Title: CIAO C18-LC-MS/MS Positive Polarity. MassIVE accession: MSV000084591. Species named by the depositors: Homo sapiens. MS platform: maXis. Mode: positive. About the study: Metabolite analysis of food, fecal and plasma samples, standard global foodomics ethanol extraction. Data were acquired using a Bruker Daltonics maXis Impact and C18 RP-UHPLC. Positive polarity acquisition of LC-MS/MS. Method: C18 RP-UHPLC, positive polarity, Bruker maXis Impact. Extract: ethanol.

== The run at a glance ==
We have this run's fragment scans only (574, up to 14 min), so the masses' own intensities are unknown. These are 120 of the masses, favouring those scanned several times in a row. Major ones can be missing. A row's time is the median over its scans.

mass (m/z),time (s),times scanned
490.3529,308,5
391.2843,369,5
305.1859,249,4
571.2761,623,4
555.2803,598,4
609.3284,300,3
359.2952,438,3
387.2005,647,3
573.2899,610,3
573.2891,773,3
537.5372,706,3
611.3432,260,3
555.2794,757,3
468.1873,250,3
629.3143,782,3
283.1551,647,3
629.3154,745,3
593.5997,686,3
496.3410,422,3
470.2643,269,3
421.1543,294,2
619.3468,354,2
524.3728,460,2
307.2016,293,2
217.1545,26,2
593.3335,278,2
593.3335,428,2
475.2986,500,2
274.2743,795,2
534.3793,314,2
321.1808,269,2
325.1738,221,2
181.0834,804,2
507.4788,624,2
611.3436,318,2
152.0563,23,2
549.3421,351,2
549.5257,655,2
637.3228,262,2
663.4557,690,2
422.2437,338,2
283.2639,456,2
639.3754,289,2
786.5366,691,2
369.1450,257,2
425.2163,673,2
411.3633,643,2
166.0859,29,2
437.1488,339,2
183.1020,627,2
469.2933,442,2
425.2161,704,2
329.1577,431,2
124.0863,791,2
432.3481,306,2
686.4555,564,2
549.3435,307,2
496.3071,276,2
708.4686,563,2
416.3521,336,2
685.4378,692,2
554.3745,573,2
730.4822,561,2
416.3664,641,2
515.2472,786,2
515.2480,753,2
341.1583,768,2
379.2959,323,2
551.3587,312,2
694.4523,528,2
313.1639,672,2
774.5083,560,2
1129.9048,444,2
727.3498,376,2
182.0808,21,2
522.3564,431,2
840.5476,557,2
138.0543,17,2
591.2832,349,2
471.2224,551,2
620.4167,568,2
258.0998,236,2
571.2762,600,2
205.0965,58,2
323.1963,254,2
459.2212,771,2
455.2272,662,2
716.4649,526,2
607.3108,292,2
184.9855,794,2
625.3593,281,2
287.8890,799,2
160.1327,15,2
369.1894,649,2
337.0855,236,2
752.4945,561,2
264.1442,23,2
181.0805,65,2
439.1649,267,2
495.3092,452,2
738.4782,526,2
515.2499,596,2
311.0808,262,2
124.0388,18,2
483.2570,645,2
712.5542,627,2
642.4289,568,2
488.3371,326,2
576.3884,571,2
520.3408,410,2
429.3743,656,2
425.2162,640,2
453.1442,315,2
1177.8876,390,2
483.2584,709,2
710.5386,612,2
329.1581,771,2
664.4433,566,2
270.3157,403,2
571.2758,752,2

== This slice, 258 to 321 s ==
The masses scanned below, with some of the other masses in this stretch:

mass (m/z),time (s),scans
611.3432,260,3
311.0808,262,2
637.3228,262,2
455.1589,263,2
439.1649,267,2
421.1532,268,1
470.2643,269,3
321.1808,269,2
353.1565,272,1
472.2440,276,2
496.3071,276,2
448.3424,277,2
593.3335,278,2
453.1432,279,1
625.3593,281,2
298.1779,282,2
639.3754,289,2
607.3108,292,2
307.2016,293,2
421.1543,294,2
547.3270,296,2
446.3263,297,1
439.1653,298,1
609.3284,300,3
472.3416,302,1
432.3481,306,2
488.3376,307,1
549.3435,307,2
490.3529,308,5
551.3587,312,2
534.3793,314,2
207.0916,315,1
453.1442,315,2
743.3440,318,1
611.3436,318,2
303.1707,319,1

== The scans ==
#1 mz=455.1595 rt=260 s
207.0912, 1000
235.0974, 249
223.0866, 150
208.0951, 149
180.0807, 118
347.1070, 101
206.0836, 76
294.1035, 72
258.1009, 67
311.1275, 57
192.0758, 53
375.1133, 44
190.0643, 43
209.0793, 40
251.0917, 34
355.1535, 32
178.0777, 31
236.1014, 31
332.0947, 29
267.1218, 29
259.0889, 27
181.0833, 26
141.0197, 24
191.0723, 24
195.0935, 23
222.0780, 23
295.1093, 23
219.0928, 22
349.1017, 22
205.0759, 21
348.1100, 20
Ion C22H24ClN6O3+, likely [M+H]+ of C22H23ClN6O3; structure open. (p = 0.86).
Candidates for C22H23ClN6O3 [M+H]+, with the chance of each: CC(O)CC(O)c1nc(Cl)c(CO)n1Cc1ccc(-c2ccccc2-c2nn[nH]n2)cc1 (in silico) 0.17; none of these 0.83
Peaks: 180.0807: C13H10N+; 347.1070: C20H16ClN4+ (loss of C2H8N2O3); 375.1133: C20H16ClN6+

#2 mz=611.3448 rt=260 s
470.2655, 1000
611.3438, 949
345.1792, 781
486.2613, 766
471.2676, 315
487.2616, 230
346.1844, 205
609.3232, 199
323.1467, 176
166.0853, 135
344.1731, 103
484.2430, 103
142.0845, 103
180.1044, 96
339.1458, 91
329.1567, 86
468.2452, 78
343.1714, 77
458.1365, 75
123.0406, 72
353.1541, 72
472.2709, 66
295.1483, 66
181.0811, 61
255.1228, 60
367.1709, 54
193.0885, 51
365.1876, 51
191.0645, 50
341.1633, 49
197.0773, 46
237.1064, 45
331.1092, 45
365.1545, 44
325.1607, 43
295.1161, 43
Tentative composition C33H47N4O7+. (p = 0.64).
Peaks: 166.0853: C9H12NO2+; 191.0645: C6H11N2O5+; 341.1633: C18H21N4O3+; 344.1731: C22H22N3O+; 365.1545: C19H25O7+; 365.1876: C22H25N2O3+; 367.1709: C19H27O7+; 468.2452: C26H34N3O5+ (loss of C7H13NO2); 487.2616: C30H35N2O4+; 611.3438: C33H47N4O7+ precursor

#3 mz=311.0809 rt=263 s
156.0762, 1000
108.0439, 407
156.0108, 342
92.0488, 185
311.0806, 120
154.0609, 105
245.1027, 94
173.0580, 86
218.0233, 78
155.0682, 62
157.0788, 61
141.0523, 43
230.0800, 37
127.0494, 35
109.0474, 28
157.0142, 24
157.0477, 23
Likely Sulfadimethoxine, COc1cc(NS(=O)(=O)c2ccc(N)cc2)nc(OC)n1 (C12H14N4O4S, [M+H]+). (p = 0.79).
Candidates for C12H14N4O4S [M+H]+, with the chance of each: Sulfadimethoxine, COc1cc(NS(=O)(=O)c2ccc(N)cc2)nc(OC)n1 0.79; sulphamoprine, COc1cc(OC)nc(NS(=O)(=O)c2ccc(N)cc2)n1 0.09; Sulfadoxine, COc1ncnc(NS(=O)(=O)c2ccc(N)cc2)c1OC 0.05; none of these 0.07
Peaks: 92.0488: C6H6N+ (piece *c1ccc(N)cc1); 108.0439: C6H6NO+; 154.0609: C6H8N3O2+ (piece *Nc1cc(OC)nc(OC)n1); 156.0108: C6H6NO2S+ (piece *S(=O)(=O)c1ccc(N)cc1); 156.0762: C6H10N3O2+ (piece *Nc1cc(OC)nc(OC)n1); 218.0233: C6H8N3O4S+ (piece *S(=O)(=O)Nc1cc(OC)nc(OC)n1); 245.1027: C12H13N4O2+ (loss of H2O2S); 311.0806: C12H15N4O4S+ precursor

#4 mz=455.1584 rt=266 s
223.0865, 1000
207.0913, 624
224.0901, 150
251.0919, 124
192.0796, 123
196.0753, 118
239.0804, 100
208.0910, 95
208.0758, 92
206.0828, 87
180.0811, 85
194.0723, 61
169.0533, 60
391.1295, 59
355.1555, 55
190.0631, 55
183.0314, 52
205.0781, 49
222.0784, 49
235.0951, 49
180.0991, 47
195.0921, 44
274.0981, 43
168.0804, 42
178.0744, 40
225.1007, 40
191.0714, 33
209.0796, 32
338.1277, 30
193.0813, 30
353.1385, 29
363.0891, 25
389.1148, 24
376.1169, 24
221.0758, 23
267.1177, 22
Tentative composition C22H24ClN6O3+. (p = 0.69).
Peaks: 168.0804: C12H10N+; 169.0533: C8H10ClN2+; 178.0744: C6H13ClN3O+; 180.0811: C13H10N+; 180.0991: C5H15ClN5+; 196.0753: C13H10NO+; 205.0781: C13H14Cl+; 208.0758: C14H10NO+

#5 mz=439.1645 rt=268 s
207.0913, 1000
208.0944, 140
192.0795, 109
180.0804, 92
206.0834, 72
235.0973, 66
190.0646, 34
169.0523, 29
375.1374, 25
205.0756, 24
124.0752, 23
[M+H]+ of C22H23ClN6O2; a weak lead is CC(O)CCc1nc(Cl)c(CO)n1Cc1ccc(-c2ccccc2-c2nn[nH]n2)cc1 or something close to it. (p = 0.52).
Candidates for C22H23ClN6O2 [M+H]+, with the chance of each: CC(O)CCc1nc(Cl)c(CO)n1Cc1ccc(-c2ccccc2-c2nn[nH]n2)cc1 0.41; CCCC(O)c1nc(Cl)c(CO)n1Cc1ccc(-c2ccccc2-c2nn[nH]n2)cc1 0.06; none of these 0.53
Peaks: 180.0804: C13H10N+

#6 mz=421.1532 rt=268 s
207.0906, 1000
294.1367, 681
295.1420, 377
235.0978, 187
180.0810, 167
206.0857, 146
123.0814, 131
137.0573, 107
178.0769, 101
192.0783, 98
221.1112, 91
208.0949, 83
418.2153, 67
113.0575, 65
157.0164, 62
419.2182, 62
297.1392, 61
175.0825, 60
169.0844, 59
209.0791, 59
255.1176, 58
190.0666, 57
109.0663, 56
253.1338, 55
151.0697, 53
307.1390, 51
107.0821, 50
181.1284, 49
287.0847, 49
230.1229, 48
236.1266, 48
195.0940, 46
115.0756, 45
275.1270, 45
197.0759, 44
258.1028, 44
Likely Losartan Carboxaldehyde, CCCCc1nc(Cl)c(C=O)n1Cc1ccc(-c2ccccc2-c2nn[nH]n2)cc1 (C22H21ClN6O, [M+H]+). (p = 0.82). Likely class: Azoles.
Candidates for C22H21ClN6O [M+H]+, with the chance of each: Losartan Carboxaldehyde, CCCCc1nc(Cl)c(C=O)n1Cc1ccc(-c2ccccc2-c2nn[nH]n2)cc1 0.82; none of these 0.18
Peaks: 157.0164: C6H6ClN2O+; 180.0810: C13H10N+; 190.0666: C14H8N+; 192.0783: C14H10N+; 221.1112: C9H13N6O+; 253.1338: C16H17N2O+ (loss of C6H5ClN4); 294.1367: C16H16N5O+ (loss of C6H6ClN)

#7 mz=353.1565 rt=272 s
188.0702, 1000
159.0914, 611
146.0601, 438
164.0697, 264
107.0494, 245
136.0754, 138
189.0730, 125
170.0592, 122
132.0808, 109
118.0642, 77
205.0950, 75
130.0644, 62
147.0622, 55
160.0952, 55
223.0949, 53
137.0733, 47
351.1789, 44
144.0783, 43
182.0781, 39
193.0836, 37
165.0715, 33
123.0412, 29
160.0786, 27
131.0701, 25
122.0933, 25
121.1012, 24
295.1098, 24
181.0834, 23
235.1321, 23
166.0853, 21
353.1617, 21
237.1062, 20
By mass alone: 132.0808 C9H10N+.

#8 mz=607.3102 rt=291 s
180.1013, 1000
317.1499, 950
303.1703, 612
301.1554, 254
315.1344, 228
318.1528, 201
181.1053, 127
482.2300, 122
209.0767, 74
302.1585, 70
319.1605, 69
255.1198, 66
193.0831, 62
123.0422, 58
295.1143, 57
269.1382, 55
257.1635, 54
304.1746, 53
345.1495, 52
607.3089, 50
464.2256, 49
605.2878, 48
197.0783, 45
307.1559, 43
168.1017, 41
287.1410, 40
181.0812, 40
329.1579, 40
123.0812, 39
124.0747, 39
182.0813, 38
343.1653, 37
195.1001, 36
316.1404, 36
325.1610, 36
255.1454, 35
Ion C33H43N4O7+, likely [M+H]+ of C33H42N4O7; structure open. (p = 0.81).
Peaks: 168.1017: C9H14NO2+; 180.1013: C10H14NO2+; 257.1635: C16H21N2O+; 295.1143: C15H19O6+; 345.1495: C23H21O3+; 607.3089: C33H43N4O7+ precursor

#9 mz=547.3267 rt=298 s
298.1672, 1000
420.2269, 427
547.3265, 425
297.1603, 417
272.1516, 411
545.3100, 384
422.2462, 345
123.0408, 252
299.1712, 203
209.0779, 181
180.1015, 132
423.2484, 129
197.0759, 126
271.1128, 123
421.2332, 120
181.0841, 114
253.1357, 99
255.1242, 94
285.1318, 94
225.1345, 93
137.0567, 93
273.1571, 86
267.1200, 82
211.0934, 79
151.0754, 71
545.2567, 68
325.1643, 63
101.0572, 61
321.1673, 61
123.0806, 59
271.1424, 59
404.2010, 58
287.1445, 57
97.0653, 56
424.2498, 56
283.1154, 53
Tentative composition C32H43N4O4+. This scan alone may not settle the call. (p = 0.72).
Peaks: 97.0653: C6H9O+; 151.0754: C9H11O2+; 180.1015: C10H14NO2+; 225.1345: C10H17N4O2+; 271.1128: C20H15O+; 271.1424: C16H19N2O2+; 283.1154: C15H15N4O2+; 285.1318: C15H17N4O2+; 287.1445: C21H19O+; 325.1643: C18H21N4O2+; 404.2010: C29H26NO+; 547.3265: C32H43N4O4+ precursor

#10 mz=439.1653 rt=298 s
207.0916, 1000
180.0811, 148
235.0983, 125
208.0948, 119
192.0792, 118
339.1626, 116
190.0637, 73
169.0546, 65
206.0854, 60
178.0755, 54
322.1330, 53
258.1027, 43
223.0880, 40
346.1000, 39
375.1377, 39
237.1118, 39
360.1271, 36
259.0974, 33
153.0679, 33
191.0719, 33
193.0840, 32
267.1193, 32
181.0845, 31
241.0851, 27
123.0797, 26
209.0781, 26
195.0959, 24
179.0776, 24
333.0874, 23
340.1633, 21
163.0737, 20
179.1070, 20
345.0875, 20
[M+H]+ of C22H23ClN6O2; a weak lead is CC(O)CCc1nc(Cl)c(CO)n1Cc1ccc(-c2ccccc2-c2nn[nH]n2)cc1 or something close to it. (p = 0.52).
Candidates for C22H23ClN6O2 [M+H]+, with the chance of each: CC(O)CCc1nc(Cl)c(CO)n1Cc1ccc(-c2ccccc2-c2nn[nH]n2)cc1 0.41; CCCC(O)c1nc(Cl)c(CO)n1Cc1ccc(-c2ccccc2-c2nn[nH]n2)cc1 0.06; none of these 0.53
Peaks: 180.0811: C13H10N+

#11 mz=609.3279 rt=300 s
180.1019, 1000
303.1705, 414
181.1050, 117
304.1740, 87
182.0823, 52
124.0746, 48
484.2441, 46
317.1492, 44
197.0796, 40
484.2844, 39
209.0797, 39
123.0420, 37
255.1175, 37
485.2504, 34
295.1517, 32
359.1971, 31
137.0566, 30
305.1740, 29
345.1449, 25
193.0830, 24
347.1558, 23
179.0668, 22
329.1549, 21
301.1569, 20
Ion C33H45N4O7+, likely [M+H]+ of C33H44N4O7; structure open. (p = 0.84).
Peaks: 124.0746: C7H10NO+; 180.1019: C10H14NO2+; 182.0823: C9H12NO3+

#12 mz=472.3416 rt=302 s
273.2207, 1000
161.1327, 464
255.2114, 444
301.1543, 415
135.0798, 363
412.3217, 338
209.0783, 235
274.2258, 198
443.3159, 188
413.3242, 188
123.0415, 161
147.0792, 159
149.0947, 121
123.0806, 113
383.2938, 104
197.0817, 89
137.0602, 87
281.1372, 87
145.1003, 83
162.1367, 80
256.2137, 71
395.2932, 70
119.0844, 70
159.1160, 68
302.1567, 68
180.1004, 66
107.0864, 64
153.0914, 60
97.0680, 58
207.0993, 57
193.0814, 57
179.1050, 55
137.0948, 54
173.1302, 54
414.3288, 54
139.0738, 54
Tentative composition C29H46NO4+. (p = 0.88).
Peaks: 107.0864: C8H11+; 119.0844: C9H11+; 135.0798: C9H11O+; 137.0948: C9H13O+; 139.0738: C8H11O2+; 145.1003: C11H13+; 147.0792: C10H11O+; 149.0947: C10H13O+; 153.0914: C9H13O2+; 159.1160: C12H15+; 161.1327: C12H17+; 173.1302: C13H17+; 179.1050: C11H15O2+; 180.1004: C10H14NO2+; 207.0993: C12H15O3+; 255.2114: C19H27+; 273.2207: C19H29O+ (loss of C10H17NO3); 383.2938: C26H39O2+ (loss of C3H7NO2); 395.2932: C27H39O2+ (loss of C2H7NO2); 412.3217: C27H42NO2+ (loss of C2H4O2); 443.3159: C28H43O4+ (loss of CH3N)

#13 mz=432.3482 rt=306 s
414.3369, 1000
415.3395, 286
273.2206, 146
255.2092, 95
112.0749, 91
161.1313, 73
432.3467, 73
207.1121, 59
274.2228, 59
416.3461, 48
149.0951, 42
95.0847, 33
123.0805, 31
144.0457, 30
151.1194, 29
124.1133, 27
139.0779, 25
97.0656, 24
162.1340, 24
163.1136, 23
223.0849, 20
[M+H]+ of C27H45NO3; a weak lead is CC1CNC2C(C)C3C(CC4C5CCC6CC(O)CCC6(C)C5CCC43C)OC2(O)C1 or something close to it. (p = 0.51).
Candidates for C27H45NO3 [M+H]+, with the chance of each: CC1CNC2C(C)C3C(CC4C5CCC6CC(O)CCC6(C)C5CCC43C)OC2(O)C1 0.35; CC1CNC2(CC1O)OC1CC3C4CCC5CC(O)CCC5(C)C4CCC3(C)C1C2C 0.06; Peimine, CC1CCC2N(C1)CC1C3CC4C(CC(O)C5CC(O)CCC54C)C3CCC1C2(C)O 0.03; none of these 0.56
Peaks: 112.0749: C6H10NO+; 149.0951: C10H13O+; 161.1313: C12H17+; 255.2092: C19H27+ (loss of C8H19NO3); 273.2206: C19H29O+ (loss of C8H17NO2); 414.3369: C27H44NO2+ (loss of H2O); 432.3467: C27H46NO3+ precursor

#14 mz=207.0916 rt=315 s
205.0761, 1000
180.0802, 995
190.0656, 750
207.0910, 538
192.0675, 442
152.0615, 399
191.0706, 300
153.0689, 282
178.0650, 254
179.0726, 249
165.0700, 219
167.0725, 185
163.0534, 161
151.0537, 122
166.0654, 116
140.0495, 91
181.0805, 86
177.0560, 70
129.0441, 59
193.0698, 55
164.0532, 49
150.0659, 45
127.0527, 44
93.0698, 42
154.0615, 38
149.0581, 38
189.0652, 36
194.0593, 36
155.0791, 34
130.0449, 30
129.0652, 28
Ion formula C14H11N2+; adduct and structure open. (p = 1.00).
Peaks: 127.0527: C10H7+ (loss of C4H4N2); 129.0441: C8H5N2+ (loss of C6H6); 140.0495: C10H6N+ (loss of C4H5N); 151.0537: C12H7+ (loss of C2H4N2); 153.0689: C12H9+ (loss of C2H2N2); 163.0534: C13H7+ (loss of CH4N2); 165.0700: C13H9+ (loss of CH2N2); 166.0654: C12H8N+ (loss of C2H3N); 178.0650: C13H8N+ (loss of CH3N); 180.0802: C13H10N+ (loss of HCN); 190.0656: C14H8N+ (loss of NH3); 207.0910: C14H11N2+ precursor

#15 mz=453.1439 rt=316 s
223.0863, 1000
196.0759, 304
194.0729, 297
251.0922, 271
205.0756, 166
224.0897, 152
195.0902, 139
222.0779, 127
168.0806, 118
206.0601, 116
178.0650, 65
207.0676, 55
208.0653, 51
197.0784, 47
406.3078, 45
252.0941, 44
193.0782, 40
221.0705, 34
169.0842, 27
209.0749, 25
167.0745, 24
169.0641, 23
Ion C22H22ClN6O3+, likely [M+H]+ of C22H21ClN6O3; structure open. (p = 0.94).
Candidates for C22H21ClN6O3 [M+H]+, with the chance of each: CCCCc1nc(Cl)c(C(=O)O)n1Cc1ccc(-c2ccccc2-c2nn[nH]n2)c(O)c1 (in silico) 0.09; CCCCc1nc(Cl)c(C(=O)O)n1Cc1ccc(-c2ccc(O)cc2-c2nn[nH]n2)cc1 0.08; CCCCc1nc(Cl)c(C(=O)O)n1Cc1ccc(-c2cc(O)ccc2-c2nn[nH]n2)cc1 (in silico) 0.04; none of these 0.79
Peaks: 168.0806: C12H10N+; 178.0650: C13H8N+; 194.0729: C11H13ClN+; 196.0759: C13H10NO+; 206.0601: C14H8NO+

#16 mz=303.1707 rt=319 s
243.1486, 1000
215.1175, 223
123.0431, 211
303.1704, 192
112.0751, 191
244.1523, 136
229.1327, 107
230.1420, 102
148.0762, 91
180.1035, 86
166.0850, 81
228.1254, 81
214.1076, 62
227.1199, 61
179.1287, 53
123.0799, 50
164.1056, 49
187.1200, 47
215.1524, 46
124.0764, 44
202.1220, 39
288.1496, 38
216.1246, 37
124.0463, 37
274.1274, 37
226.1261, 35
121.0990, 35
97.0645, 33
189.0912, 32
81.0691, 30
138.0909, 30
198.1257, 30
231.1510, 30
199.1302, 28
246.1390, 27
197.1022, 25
Tentative composition C17H23N2O3+. (p = 0.67).
Peaks: 112.0751: C6H10NO+ (loss of C11H13NO2); 124.0764: C7H10NO+ (loss of C10H13NO2); 148.0762: C9H10NO+ (loss of C8H13NO2); 164.1056: C10H14NO+ (loss of C7H9NO2); 166.0850: C9H12NO2+ (loss of C8H11NO); 215.1175: C13H15N2O+ (loss of C4H8O2); 215.1524: C14H19N2+ (loss of C3H4O3); 229.1327: C14H17N2O+ (loss of C3H6O2); 243.1486: C15H19N2O+ (loss of C2H4O2); 303.1704: C17H23N2O3+ precursor

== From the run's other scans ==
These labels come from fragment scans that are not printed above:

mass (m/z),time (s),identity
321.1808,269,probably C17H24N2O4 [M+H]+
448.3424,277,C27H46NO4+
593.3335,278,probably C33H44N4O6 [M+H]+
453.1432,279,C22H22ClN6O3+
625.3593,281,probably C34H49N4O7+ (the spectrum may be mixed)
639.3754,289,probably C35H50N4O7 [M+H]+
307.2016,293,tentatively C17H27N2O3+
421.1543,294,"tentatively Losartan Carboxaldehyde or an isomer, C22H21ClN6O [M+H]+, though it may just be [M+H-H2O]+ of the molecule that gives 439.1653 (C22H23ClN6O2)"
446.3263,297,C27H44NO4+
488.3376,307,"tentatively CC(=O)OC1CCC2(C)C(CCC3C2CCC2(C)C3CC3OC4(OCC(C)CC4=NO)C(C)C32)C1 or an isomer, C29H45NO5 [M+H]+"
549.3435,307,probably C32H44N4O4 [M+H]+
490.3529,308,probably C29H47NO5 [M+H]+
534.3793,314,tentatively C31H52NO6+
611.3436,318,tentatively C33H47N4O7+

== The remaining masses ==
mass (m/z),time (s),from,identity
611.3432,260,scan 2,tentatively C33H47N4O7+
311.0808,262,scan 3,"likely Sulfadimethoxine, C12H14N4O4S [M+H]+, often an added standard"
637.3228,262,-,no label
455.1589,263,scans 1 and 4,probably C22H23ClN6O3 [M+H]+
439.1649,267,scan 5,"tentatively CC(O)CCc1nc(Cl)c(CO)n1Cc1ccc(-c2ccccc2-c2nn[nH]n2)cc1 or an isomer, C22H23ClN6O2 [M+H]+"
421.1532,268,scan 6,"likely Losartan Carboxaldehyde, C22H21ClN6O [M+H]+"
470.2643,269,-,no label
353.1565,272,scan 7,no label
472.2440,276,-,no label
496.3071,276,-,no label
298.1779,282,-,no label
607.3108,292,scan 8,probably C33H42N4O7 [M+H]+
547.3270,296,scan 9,tentatively C32H43N4O4+
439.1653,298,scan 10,"tentatively CC(O)CCc1nc(Cl)c(CO)n1Cc1ccc(-c2ccccc2-c2nn[nH]n2)cc1 or an isomer, C22H23ClN6O2 [M+H]+"
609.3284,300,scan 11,probably C33H44N4O7 [M+H]+
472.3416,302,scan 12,tentatively C29H46NO4+
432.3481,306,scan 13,"tentatively CC1CNC2C(C)C3C(CC4C5CCC6CC(O)CCC6(C)C5CCC43C)OC2(O)C1 or an isomer, C27H45NO3 [M+H]+"
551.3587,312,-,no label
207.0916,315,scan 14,C14H11N2+
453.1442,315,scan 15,probably C22H21ClN6O3 [M+H]+
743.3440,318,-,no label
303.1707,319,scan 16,tentatively C17H23N2O3+